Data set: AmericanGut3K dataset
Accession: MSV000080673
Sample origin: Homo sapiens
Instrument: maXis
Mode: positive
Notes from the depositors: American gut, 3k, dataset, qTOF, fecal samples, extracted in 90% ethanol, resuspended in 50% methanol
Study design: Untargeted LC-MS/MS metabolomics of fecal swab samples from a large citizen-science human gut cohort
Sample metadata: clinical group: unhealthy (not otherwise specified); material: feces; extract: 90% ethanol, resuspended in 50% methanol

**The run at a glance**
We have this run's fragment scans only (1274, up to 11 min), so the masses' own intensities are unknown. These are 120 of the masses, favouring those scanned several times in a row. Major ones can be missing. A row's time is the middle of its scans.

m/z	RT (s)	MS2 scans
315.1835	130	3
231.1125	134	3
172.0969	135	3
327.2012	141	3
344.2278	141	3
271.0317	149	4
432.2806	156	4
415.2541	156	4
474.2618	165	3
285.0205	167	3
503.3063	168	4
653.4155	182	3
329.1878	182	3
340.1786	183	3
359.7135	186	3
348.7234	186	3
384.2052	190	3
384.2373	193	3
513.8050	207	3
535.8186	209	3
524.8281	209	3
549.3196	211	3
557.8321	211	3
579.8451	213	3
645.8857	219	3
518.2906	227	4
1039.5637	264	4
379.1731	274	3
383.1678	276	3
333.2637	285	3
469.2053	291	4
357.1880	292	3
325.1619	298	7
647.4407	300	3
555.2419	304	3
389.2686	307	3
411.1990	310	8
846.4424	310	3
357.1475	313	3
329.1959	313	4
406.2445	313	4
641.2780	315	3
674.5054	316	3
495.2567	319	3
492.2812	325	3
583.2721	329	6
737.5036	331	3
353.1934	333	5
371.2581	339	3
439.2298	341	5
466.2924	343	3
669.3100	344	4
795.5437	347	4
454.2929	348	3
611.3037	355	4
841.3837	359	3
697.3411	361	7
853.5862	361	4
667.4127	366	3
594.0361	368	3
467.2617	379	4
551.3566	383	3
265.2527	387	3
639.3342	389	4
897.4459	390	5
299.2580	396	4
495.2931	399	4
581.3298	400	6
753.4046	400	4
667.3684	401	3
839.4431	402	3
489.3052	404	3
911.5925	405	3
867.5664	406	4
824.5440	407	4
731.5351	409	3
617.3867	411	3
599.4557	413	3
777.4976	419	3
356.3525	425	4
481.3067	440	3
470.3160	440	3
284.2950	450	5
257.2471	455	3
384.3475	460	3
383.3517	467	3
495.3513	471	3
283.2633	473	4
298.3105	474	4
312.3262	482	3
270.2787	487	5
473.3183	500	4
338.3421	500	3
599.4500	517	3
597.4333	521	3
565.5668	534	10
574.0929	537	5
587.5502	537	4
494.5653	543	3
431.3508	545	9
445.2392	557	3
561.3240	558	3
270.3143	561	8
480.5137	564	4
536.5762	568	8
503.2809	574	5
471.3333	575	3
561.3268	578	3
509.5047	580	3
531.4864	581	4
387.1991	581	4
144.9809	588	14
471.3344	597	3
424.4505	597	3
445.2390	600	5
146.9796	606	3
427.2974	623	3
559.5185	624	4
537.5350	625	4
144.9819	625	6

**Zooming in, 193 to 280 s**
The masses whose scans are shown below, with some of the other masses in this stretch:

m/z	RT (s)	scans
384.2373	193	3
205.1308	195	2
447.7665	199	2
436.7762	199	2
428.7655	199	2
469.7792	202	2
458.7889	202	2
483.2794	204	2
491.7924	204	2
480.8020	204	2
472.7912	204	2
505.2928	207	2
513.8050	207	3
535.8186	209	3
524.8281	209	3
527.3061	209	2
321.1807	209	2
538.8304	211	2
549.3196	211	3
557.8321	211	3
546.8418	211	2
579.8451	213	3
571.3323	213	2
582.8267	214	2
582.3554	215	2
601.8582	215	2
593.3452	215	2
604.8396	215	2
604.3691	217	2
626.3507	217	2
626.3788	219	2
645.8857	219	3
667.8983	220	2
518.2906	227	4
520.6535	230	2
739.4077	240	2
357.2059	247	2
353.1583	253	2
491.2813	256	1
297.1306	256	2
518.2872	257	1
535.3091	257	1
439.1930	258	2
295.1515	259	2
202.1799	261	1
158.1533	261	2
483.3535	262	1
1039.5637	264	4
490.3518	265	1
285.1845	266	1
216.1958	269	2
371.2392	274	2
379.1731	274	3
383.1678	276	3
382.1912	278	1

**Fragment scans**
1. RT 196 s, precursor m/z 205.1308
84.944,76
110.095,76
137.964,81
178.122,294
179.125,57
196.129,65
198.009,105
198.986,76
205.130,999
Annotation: Composition C10H18N2NaO+; not identified further. A better scan would help confirm this.

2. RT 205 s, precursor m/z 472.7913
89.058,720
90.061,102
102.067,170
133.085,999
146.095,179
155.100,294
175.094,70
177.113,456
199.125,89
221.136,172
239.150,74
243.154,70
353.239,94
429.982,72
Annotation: Formula: undetermined. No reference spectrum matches.

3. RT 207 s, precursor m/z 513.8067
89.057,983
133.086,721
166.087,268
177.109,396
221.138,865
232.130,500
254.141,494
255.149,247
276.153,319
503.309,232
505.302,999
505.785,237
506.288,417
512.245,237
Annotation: By mass alone: 166.087 C9H12NO2+, 133.086 C6H13O3+. Commonly read as 133.086 (polyethylene glycol unit), though other structures fit. Formula: undetermined. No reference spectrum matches.

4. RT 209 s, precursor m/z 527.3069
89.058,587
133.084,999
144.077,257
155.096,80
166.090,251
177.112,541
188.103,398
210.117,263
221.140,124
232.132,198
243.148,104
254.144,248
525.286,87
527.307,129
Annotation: Best ion formula, uncertain: C24H47O12+. A better scan would help confirm this.

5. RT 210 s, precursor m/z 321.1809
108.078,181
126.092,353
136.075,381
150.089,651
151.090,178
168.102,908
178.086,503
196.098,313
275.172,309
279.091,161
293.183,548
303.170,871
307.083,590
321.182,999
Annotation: Best ion formula, uncertain: C17H25N2O4+. Estimated probability 0.81.
Peak formulas, by exact mass:
  321.182 precursor
  303.170 C17H23N2O3+ (loss of H2O)
  178.086 C10H12NO2+
  168.102 C9H14NO2+
  136.075 C8H10NO+
  126.092 C7H12NO+

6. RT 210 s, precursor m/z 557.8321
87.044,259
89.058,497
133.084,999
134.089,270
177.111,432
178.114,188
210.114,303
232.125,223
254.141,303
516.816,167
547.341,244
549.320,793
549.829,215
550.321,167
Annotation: By mass alone: 89.058 C4H9O2+, 87.044 C4H7O2+. Commonly read as 89.058 (polyethylene glycol unit), though other structures fit. Formula: undetermined. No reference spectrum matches.

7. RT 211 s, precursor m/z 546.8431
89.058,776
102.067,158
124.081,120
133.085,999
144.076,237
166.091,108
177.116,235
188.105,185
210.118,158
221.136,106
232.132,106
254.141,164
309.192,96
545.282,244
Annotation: By mass alone: 144.076 C5H10N3O2+. Formula: undetermined. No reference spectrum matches.

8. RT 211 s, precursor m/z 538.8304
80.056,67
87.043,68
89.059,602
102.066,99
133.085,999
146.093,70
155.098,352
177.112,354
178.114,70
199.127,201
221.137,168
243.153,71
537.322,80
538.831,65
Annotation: By mass alone: 89.059 C4H9O2+. Commonly read as 89.059 (polyethylene glycol unit), though other structures fit. Formula: undetermined. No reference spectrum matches.

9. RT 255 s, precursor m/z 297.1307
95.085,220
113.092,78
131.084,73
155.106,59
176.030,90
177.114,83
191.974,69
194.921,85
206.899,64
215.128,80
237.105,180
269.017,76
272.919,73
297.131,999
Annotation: Best ion formula, uncertain: C13H22NaO6+.

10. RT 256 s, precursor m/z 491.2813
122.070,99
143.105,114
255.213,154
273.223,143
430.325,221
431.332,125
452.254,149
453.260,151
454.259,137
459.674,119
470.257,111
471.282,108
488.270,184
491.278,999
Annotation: Best ion formula, uncertain: C22H44NaO10+. This ion alone may not settle the call.

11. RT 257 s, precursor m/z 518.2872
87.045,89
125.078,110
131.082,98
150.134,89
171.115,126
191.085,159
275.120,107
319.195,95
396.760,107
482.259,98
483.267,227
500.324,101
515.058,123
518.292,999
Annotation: By mass alone: 87.045 C4H7O2+. Formula: undetermined. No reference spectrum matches.

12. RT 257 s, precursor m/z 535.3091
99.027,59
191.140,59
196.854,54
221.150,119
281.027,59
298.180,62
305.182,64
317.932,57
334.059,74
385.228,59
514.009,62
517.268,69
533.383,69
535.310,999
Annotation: Best ion formula, uncertain: C24H48NaO11+. This ion alone may not settle the call.

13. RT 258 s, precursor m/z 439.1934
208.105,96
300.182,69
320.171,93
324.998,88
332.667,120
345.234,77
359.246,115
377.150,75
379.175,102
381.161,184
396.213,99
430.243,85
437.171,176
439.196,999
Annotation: Best ion formula, uncertain: C20H32NaO9+. A better scan would help confirm this.

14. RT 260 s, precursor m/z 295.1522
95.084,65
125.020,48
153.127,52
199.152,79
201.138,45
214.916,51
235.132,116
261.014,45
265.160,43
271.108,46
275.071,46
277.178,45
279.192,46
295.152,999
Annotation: Best ion formula, uncertain: C14H24NaO5+. A better scan would help confirm this.

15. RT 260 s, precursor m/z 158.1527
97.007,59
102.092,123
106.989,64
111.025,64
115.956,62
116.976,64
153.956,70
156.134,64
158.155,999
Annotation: Best ion formula, uncertain: C9H20NO+. A better scan would help confirm this.

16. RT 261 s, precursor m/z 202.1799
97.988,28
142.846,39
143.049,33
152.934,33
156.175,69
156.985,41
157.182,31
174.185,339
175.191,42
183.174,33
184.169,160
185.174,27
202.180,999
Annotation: C11H24NO2+; most likely C11H23NO2 as [M+H]+. No structure assigned. A better scan would help confirm this. Estimated probability 0.84.
Peak formulas, by exact mass:
  202.180 precursor
  184.169 C11H22NO+ (loss of H2O)
  174.185 C10H24NO+ (loss of CO)

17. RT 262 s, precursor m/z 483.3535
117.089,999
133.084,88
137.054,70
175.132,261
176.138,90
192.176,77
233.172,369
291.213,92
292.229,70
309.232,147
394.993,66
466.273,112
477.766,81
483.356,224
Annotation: Composition C24H51O9+; not identified further. A better scan would help confirm this. Some main peaks are unassigned, so the spectrum may be mixed.

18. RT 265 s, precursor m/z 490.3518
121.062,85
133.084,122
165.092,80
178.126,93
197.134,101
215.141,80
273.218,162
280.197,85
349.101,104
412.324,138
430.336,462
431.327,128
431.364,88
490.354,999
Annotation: Best ion formula, uncertain: C29H48NO5+. A better scan would help confirm this.

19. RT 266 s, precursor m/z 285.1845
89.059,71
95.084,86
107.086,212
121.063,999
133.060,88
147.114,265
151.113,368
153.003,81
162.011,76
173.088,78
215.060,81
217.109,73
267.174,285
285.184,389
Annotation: Composition C19H25O2+; not identified further. Some main peaks are unassigned, so the spectrum may be mixed.

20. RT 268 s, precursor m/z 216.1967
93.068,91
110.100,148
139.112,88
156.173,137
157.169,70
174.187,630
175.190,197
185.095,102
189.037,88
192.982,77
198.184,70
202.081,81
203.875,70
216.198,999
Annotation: Precursor loses C2H2O to 174.187. Formula: undetermined. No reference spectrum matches.

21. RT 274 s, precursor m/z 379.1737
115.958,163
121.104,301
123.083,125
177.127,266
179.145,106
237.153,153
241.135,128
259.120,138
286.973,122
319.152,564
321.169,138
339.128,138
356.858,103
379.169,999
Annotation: Precursor loses C2H4O2 to 319.152. Formula: undetermined. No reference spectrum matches.

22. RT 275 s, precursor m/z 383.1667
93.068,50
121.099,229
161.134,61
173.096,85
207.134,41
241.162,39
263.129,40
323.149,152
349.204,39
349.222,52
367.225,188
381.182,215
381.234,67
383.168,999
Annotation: Best ion formula, uncertain: C17H28NaO8+. A better scan would help confirm this.

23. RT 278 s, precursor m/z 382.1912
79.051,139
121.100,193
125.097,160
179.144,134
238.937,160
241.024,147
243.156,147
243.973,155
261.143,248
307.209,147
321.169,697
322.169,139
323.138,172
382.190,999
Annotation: Best ion formula, uncertain: C22H25FN3O2+. A better scan would help confirm this.

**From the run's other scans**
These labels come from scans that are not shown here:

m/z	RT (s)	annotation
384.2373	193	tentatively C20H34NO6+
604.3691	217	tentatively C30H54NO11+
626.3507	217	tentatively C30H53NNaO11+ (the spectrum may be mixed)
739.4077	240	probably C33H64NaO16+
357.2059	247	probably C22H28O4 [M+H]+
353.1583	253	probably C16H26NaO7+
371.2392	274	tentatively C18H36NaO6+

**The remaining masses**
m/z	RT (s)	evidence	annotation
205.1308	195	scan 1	probably C10H18N2NaO+
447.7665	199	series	probably an ethoxylated polymer, one of a series 44.026 Da apart in neutral mass
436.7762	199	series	probably an ethoxylated polymer, one of a series 44.026 Da apart in neutral mass
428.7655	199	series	probably an ethoxylated polymer, one of a series 44.026 Da apart in neutral mass
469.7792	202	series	probably an ethoxylated polymer, one of a series 44.026 Da apart in neutral mass
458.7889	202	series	probably an ethoxylated polymer, one of a series 44.026 Da apart in neutral mass
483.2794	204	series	probably an ethoxylated polymer, one of a series 44.026 Da apart in neutral mass
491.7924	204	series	probably an ethoxylated polymer, one of a series 44.026 Da apart in neutral mass
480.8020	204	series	probably an ethoxylated polymer, one of a series 44.026 Da apart in neutral mass
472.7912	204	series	probably an ethoxylated polymer, one of a series 44.026 Da apart in neutral mass
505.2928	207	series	probably an ethoxylated polymer, one of a series 44.026 Da apart in neutral mass
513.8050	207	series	probably an ethoxylated polymer, one of a series 44.026 Da apart in neutral mass
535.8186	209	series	probably an ethoxylated polymer, one of a series 44.026 Da apart in neutral mass
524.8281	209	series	probably an ethoxylated polymer, one of a series 44.026 Da apart in neutral mass
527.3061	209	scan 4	tentatively C24H47O12+, in a PEG-type series, so probably a contaminant
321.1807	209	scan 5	tentatively C17H25N2O4+
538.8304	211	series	probably an ethoxylated polymer, one of a series 44.026 Da apart in neutral mass
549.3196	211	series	probably an ethoxylated polymer, one of a series 44.026 Da apart in neutral mass
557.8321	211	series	probably an ethoxylated polymer, one of a series 44.026 Da apart in neutral mass
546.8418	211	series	probably an ethoxylated polymer, one of a series 44.026 Da apart in neutral mass
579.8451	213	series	probably an ethoxylated polymer, one of a series 44.026 Da apart in neutral mass
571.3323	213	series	probably an ethoxylated polymer, one of a series 44.026 Da apart in neutral mass
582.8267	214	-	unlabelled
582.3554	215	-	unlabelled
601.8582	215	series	probably an ethoxylated polymer, one of a series 44.026 Da apart in neutral mass
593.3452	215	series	probably an ethoxylated polymer, one of a series 44.026 Da apart in neutral mass
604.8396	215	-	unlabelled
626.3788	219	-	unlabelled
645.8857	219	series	probably an ethoxylated polymer, one of a series 44.026 Da apart in neutral mass
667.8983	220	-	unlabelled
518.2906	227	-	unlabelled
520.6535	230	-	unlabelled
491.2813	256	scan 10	tentatively C22H44NaO10+
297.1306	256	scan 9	tentatively C13H22NaO6+
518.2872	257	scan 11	unlabelled
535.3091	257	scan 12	tentatively C24H48NaO11+
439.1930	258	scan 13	tentatively C20H32NaO9+
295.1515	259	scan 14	tentatively C14H24NaO5+
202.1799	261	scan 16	probably C11H23NO2 [M+H]+
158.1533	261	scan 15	tentatively C9H20NO+
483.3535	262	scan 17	probably C24H51O9+ (the spectrum may be mixed)
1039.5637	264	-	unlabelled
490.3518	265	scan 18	tentatively C29H48NO5+
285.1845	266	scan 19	probably C19H25O2+ (the spectrum may be mixed)
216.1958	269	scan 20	unlabelled
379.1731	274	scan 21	unlabelled
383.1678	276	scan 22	tentatively C17H28NaO8+
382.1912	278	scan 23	tentatively C22H25FN3O2+